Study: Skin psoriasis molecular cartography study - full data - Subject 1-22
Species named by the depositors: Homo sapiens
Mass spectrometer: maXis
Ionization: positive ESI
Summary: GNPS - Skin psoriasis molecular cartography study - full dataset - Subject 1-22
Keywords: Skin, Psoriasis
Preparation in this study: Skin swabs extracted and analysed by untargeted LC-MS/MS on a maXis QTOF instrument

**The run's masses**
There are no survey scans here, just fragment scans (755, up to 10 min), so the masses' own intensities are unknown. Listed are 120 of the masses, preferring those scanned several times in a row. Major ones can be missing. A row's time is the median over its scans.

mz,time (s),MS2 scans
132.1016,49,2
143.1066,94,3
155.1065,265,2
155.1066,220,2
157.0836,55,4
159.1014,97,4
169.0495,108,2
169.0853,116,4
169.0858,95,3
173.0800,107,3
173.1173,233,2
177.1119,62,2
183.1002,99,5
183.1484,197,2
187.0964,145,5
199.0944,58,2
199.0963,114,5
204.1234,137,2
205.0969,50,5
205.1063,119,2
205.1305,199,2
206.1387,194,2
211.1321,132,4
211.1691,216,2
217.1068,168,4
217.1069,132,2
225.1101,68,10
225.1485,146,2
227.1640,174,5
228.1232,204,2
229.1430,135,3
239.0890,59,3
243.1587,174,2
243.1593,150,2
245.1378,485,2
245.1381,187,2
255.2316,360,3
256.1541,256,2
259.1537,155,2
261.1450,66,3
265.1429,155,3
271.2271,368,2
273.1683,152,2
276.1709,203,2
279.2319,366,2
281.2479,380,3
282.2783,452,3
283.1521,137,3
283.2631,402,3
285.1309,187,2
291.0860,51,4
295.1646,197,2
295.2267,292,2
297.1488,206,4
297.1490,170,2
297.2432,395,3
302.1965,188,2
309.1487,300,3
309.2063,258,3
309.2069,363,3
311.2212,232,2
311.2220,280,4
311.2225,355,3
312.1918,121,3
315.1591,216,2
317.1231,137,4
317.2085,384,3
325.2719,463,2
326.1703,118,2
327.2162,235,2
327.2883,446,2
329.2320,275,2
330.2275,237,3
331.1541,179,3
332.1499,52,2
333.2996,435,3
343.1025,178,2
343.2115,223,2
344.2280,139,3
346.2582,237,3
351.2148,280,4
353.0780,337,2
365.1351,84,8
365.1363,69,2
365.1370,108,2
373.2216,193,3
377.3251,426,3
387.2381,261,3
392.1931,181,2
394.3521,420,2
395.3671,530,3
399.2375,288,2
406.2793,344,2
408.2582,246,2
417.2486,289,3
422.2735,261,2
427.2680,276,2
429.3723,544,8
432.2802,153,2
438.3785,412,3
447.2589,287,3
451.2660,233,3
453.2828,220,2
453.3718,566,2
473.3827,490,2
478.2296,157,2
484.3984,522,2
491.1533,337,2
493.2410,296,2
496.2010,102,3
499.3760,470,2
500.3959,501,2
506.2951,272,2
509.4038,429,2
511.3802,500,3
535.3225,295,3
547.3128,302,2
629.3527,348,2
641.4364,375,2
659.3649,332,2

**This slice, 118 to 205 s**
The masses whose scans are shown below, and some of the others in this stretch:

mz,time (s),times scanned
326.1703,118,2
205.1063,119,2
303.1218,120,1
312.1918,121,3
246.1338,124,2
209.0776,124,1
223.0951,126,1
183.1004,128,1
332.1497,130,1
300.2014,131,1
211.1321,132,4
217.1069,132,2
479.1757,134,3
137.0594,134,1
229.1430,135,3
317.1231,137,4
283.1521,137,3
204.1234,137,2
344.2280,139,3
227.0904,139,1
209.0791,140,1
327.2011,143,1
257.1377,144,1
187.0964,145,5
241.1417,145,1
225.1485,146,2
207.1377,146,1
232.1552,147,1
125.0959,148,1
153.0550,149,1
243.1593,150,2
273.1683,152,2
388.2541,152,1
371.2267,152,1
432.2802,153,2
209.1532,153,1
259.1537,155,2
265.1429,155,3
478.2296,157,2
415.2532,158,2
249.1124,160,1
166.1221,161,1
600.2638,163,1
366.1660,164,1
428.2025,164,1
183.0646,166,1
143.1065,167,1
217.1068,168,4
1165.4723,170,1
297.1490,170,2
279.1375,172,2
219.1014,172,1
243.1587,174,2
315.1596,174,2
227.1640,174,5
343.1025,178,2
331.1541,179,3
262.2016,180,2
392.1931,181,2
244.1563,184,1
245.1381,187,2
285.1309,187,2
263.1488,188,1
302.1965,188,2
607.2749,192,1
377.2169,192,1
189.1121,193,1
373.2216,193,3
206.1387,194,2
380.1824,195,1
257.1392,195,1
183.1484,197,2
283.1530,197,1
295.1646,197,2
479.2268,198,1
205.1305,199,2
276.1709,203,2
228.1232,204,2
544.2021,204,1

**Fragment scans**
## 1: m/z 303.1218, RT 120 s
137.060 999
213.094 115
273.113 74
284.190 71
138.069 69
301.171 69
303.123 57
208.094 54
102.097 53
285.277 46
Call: Ion C17H19O5+, likely [M+H]+ of C17H18O5; structure open. Estimated probability 0.82.
Peak formulas, by exact mass: 137.060 C8H9O2+; 273.113 C16H17O4+; 303.123 C17H19O5+ precursor

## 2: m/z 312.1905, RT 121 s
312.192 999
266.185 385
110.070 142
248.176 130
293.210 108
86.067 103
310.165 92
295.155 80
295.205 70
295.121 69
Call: Ion formula probably C15H26N3O4+. This scan alone may not settle the call.

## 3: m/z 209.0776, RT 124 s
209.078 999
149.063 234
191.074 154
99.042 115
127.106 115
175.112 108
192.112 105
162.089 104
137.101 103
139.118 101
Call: Ion formula probably C9H14NaO4+. This scan alone may not settle the call.

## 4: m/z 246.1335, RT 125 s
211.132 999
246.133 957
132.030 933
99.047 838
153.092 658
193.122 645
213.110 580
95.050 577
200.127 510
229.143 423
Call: Ion formula probably C11H20NO5+.

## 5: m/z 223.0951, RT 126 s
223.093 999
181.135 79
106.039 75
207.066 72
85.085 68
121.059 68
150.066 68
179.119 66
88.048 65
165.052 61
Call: Ion formula probably C10H16NaO4+. This scan alone may not settle the call.

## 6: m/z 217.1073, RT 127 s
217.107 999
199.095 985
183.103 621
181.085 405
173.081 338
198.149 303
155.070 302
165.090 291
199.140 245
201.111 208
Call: Ion formula probably C10H17O5+.

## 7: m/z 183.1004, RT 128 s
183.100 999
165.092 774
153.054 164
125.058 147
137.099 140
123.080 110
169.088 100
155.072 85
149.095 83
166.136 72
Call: Ion C10H15O3+, likely [M+H]+ of C10H14O3; structure open. Estimated probability 0.74.
Peak formulas, by exact mass: 123.080 C8H11O+; 153.054 C8H9O3+; 165.092 C10H13O2+; 183.100 C10H15O3+ precursor

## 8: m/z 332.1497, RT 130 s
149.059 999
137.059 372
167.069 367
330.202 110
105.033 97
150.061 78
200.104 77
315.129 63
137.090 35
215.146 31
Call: Ion formula probably C18H22NO5+. This scan alone may not settle the call. Estimated probability 0.77.
Peak formulas, by exact mass: 105.033 C7H5O+; 137.059 C8H9O2+; 149.059 C9H9O2+; 167.069 C9H11O3+

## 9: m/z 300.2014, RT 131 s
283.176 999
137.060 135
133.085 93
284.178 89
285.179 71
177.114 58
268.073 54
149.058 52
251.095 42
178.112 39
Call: Ion formula probably C12H30NO7+. This ion alone may not settle the call. Estimated probability 0.70.
Peak formulas, by exact mass: 133.085 C6H13O3+; 137.060 C8H9O2+; 283.176 C12H27O7+

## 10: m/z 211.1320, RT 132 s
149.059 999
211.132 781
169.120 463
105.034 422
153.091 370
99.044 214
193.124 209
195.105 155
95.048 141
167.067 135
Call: Ion C12H19O3+, likely [M+H]+ of C12H18O3; structure open. This scan alone may not settle the call. Estimated probability 0.89.
Peak formulas, by exact mass: 95.048 C6H7O+; 99.044 C5H7O2+; 105.034 C7H5O+; 149.059 C9H9O2+; 153.091 C9H13O2+; 211.132 C12H19O3+ precursor

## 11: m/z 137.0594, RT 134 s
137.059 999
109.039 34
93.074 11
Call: Ion formula probably C8H9O2+. This scan alone may not settle the call.

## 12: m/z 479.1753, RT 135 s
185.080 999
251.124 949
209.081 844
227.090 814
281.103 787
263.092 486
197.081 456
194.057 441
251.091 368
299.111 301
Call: Likely Kelampayoside A, COc1cc(OC2OC(COC3OCC(O)(CO)C3O)C(O)C(O)C2O)cc(OC)c1OC or a close isomer (C20H30O13, [M+H]+). Estimated probability 0.87. Class: Organooxygen compounds.
Peak formulas, by exact mass: 185.080 C9H13O4+; 194.057 C10H10O4+•; 197.081 C10H13O4+; 209.081 C11H13O4+; 227.090 C11H15O5+; 251.091 C13H15O5+; 263.092 C14H15O5+; 281.103 C14H17O6+; 299.111 C14H19O7+
Candidates for C20H30O13 [M+H]+, with the chance of each: Kelampayoside A, COc1cc(OC2OC(COC3OCC(O)(CO)C3O)C(O)C(O)C2O)cc(OC)c1OC 0.24; COc1cc(OC2OC(COC3OCC(O)C(O)C3O)C(O)C(O)C2O)cc(OC)c1OC 0.03; not listed 0.73

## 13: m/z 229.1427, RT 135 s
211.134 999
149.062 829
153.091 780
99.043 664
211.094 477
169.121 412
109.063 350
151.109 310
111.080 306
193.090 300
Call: The ion is C12H21O4+.

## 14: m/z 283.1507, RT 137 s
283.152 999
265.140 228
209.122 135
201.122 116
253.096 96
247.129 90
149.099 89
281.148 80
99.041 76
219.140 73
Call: Mass differences fit H2O to 265.140, 2 H2O to 247.129.

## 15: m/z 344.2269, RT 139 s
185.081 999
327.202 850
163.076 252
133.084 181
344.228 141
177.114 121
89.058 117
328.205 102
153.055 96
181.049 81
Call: Likely heptaethylene glycol, OCCOCCOCCOCCOCCOCCOCCO (C14H30O8, [M+NH4]+). Estimated probability 0.85. Class: Organooxygen compounds.
Peak formulas, by exact mass: 153.055 C8H9O3+; 163.076 C10H11O2+; 177.114 C11H15NO+•; 185.081 C9H13O4+; 327.202 C14H31O8+; 344.228 C14H34NO8+ precursor
Candidates for C14H30O8 [M+NH4]+, with the chance of each: heptaethylene glycol, OCCOCCOCCOCCOCCOCCOCCO 0.85; not listed 0.15

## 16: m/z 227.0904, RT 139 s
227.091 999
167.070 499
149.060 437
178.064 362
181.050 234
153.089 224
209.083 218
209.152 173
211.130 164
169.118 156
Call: Ion formula probably C11H15O5+.

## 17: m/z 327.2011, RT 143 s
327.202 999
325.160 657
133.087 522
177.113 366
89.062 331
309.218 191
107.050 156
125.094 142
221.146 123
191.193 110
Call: Elutes with scan 15, and the two masses fit one molecule, C14H30O8, as [M+NH4]+ there and [M+H]+ here. So this ion is probably C14H31O8+.

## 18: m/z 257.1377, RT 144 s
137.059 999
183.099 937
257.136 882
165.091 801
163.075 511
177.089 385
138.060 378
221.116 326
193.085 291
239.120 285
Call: Mass differences fit 2 H2O to 221.116.

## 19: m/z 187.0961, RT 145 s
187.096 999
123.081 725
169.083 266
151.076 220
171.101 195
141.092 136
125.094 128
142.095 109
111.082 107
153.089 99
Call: Ion C9H15O4+, likely [M+H]+ of C9H14O4; structure open.

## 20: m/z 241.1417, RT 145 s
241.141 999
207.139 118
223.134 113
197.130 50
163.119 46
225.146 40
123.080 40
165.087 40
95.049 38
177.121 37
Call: Ion formula probably C13H21O4+. This scan alone may not settle the call.

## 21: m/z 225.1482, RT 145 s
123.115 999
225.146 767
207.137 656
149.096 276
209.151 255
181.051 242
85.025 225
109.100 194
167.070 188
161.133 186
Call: Mass differences fit H2O to 207.137, CH2O2 + H2O to 161.133. By mass alone: 161.133 C12H17+.

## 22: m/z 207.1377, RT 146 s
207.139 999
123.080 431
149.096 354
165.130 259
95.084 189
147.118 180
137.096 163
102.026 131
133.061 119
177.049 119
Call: The ion is C13H19O2+.

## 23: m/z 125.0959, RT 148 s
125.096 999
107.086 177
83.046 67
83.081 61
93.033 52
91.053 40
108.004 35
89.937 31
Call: Ion formula probably C8H13O+. This scan alone may not settle the call.

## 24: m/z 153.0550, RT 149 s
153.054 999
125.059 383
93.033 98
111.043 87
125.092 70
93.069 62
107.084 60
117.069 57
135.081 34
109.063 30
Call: Ion C8H9O3+, likely [M+H]+ of C8H8O3; structure open. This scan alone may not settle the call. Estimated probability 0.83.
Peak formulas, by exact mass: 93.033 C6H5O+; 125.059 C7H9O2+; 153.054 C8H9O3+ precursor
Candidates for C8H8O3 [M+H]+, with the chance of each: 3-Hydroxyphenylacetic acid, O=C(O)Cc1cccc(O)c1 0.17; 3-methoxy-6-oxocyclohexa-2,4-diene-1-carbaldehyde, COC1=CC(C=O)C(=O)C=C1 0.06; 3,3-dimethylcyclohex-5-ene-1,2,4-trione, CC1(C)C(=O)C=CC(=O)C1=O 0.04; not listed 0.73

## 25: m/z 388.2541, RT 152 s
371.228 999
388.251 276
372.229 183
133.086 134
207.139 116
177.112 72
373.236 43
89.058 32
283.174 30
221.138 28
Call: Likely Octaethylene glycol, OCCOCCOCCOCCOCCOCCOCCOCCO (C16H34O9, [M+NH4]+). Estimated probability 0.87. Class: Organooxygen compounds.
Peak formulas, by exact mass: 133.086 C6H13O3+ (piece *CCOCCOCCO); 177.112 C8H17O4+ (piece *CCOCCOCCOCCO); 207.139 C13H19O2+; 371.228 C16H35O9+; 388.251 C16H38NO9+ precursor
Candidates for C16H34O9 [M+NH4]+, with the chance of each: Octaethylene glycol, OCCOCCOCCOCCOCCOCCOCCOCCO 0.87; not listed 0.13

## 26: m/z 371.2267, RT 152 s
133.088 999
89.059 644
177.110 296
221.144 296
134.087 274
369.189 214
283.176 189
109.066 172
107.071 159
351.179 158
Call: Appears at about the same time as scan 25, and together they fit one molecule, C16H34O9, as [M+NH4]+ there and [M+H]+ here. Without that clue: By mass alone: 89.059 C4H9O2+. Possible markers: 89.059 (polyethylene glycol unit).

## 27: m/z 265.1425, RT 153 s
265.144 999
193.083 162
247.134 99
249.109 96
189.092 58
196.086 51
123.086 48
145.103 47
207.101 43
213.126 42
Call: Ion formula probably C15H21O4+.

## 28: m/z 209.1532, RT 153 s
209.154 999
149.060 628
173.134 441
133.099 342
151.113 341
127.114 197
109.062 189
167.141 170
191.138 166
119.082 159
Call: The ion is C13H21O2+.

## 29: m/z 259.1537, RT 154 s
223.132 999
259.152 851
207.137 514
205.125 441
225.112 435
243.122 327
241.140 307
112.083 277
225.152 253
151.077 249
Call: Ion C13H23O5+, likely [M+H]+ of C13H22O5; structure open.

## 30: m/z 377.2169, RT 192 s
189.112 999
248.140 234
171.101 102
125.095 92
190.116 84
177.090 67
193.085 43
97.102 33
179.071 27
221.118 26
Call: The ion is C18H33O8+. Estimated probability 1.00. Class: Fatty Acyls.
Peak formulas, by exact mass: 125.095 C8H13O+; 171.101 C9H15O3+; 177.090 C11H13O2+; 189.112 C9H17O4+; 193.085 C11H13O3+; 248.140 C15H20O3+•

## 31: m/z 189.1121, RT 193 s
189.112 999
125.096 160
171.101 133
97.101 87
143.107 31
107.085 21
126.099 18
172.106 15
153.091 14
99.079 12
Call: [M+H]+, C9H16O4, O=C(O)CCCCCCCC(=O)O, Azelaic acid [level 2] Shorthand FA 9:1;O2. Class: Fatty Acyls.
Peak formulas, by exact mass: 97.101 C7H13+; 107.085 C8H11+; 125.096 C8H13O+; 143.107 C8H15O2+; 153.091 C9H13O2+; 171.101 C9H15O3+; 189.112 C9H17O4+ precursor

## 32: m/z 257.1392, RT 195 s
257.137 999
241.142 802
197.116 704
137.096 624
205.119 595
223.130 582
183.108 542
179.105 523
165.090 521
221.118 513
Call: Mass differences fit 2 H2O to 221.118.

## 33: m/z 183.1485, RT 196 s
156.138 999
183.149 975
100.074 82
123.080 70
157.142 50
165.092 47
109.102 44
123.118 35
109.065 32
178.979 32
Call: The ion is C10H19N2O+. Estimated probability 0.97.
Peak formulas, by exact mass: 109.102 C8H13+; 123.080 C8H11O+; 156.138 C9H18NO+; 183.149 C10H19N2O+ precursor

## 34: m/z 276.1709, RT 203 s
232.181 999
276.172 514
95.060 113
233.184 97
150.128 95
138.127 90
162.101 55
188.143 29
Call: The ion is C15H22N3O2+. Estimated probability 0.95.
Peak formulas, by exact mass: 95.060 C5H7N2+; 138.127 C9H16N+; 150.128 C10H16N+; 232.181 C14H22N3+; 276.172 C15H22N3O2+ precursor
Candidates for C15H21N3O2 [M+H]+, with the chance of each: CCCCCc1cccn1C(Cc1cnc[nH]1)C(=O)O (in silico) 0.12; not listed 0.88

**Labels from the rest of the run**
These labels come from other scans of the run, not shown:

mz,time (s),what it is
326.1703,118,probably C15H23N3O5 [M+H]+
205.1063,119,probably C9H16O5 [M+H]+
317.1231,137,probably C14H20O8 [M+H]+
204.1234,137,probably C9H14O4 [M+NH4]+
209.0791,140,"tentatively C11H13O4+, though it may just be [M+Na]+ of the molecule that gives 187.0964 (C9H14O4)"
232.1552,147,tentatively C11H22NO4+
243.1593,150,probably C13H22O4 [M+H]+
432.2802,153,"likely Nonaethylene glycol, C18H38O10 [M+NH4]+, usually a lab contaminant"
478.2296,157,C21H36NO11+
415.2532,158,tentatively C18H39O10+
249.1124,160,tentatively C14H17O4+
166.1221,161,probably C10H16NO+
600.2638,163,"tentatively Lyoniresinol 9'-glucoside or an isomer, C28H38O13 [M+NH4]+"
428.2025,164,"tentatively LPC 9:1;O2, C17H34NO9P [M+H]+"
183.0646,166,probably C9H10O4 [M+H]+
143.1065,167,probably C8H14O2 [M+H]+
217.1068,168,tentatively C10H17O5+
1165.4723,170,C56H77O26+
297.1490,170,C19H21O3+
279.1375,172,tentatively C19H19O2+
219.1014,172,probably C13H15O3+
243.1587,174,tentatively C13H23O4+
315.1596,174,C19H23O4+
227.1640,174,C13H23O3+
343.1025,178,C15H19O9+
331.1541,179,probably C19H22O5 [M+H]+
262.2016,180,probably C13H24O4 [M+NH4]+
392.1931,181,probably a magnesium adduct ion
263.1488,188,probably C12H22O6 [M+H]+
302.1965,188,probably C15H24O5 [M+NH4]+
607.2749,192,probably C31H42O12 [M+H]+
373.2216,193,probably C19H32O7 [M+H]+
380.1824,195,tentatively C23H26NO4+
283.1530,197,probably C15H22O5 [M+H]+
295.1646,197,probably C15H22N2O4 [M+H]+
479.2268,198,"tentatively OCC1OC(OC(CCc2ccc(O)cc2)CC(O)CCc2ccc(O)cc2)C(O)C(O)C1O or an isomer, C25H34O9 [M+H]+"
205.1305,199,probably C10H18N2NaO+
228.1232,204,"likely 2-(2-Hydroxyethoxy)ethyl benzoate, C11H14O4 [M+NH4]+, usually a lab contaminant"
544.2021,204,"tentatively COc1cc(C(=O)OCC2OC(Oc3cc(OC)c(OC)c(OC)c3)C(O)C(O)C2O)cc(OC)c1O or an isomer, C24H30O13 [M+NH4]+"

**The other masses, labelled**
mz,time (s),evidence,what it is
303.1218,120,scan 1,probably C17H18O5 [M+H]+
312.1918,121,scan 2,tentatively C15H26N3O4+
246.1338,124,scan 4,tentatively C11H20NO5+
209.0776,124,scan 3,tentatively C9H14NaO4+
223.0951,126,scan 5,tentatively C10H16NaO4+
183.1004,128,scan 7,probably C10H14O3 [M+H]+
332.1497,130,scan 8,tentatively C18H22NO5+
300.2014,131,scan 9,tentatively C12H30NO7+
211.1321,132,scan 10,probably C12H18O3 [M+H]+
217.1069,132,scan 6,tentatively C10H17O5+
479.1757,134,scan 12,"likely Kelampayoside A or an isomer, C20H30O13 [M+H]+"
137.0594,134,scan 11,tentatively C8H9O2+
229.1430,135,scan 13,probably C12H21O4+
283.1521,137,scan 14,not assigned
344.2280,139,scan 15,"likely heptaethylene glycol, C14H30O8 [M+NH4]+, usually a lab contaminant"
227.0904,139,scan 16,tentatively C11H15O5+
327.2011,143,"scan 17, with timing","probably [M+H]+ of the molecule that gives 344.2280 (likely heptaethylene glycol), usually a lab contaminant"
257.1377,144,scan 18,not assigned
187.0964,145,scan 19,probably C9H14O4 [M+H]+
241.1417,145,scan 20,tentatively C13H21O4+
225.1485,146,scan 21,not assigned
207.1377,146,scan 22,probably C13H19O2+
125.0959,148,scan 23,tentatively C8H13O+
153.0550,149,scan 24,probably C8H8O3 [M+H]+
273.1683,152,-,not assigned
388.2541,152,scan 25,"likely Octaethylene glycol, C16H34O9 [M+NH4]+, usually a lab contaminant"
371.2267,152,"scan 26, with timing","probably [M+H]+ of the molecule that gives 388.2541 (likely Octaethylene glycol), usually a lab contaminant"
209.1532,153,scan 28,probably C13H21O2+
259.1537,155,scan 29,probably C13H22O5 [M+H]+
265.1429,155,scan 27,tentatively C15H21O4+
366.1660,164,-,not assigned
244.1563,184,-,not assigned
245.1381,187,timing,probably [M+H-H2O]+ of the molecule that gives 263.1488 (C12H22O6)
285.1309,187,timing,probably [M+Na]+ of the molecule that gives 263.1488 (C12H22O6)
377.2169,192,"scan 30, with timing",probably [2M+H]+ of the molecule that gives 189.1121 (putatively Azelaic acid)
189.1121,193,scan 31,"putatively Azelaic acid, C9H16O4 [M+H]+"
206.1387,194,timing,probably [M+NH4]+ of the molecule that gives 189.1121 (putatively Azelaic acid)
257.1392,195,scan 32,not assigned
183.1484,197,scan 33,C10H19N2O+
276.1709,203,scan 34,C15H22N3O2+

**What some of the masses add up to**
- At 139 s, 2 masses probably come from one molecule, likely heptaethylene glycol (C14H30O8), usually a lab contaminant: 344.2280 [M+NH4]+ and 327.2011 [M+H]+.
- At 152 s, 2 masses probably come from one molecule, likely Octaethylene glycol (C16H34O9), usually a lab contaminant: 388.2541 [M+NH4]+ and 371.2267 [M+H]+.
- At 188 s, 3 masses probably come from one molecule, C12H22O6: 263.1488 [M+H]+, 285.1309 [M+Na]+ and 245.1381 [M+H-H2O]+.
- At 193 s, 3 masses probably come from one molecule, putatively Azelaic acid (C9H16O4): 189.1121 [M+H]+, 206.1387 [M+NH4]+ and 377.2169 [2M+H]+.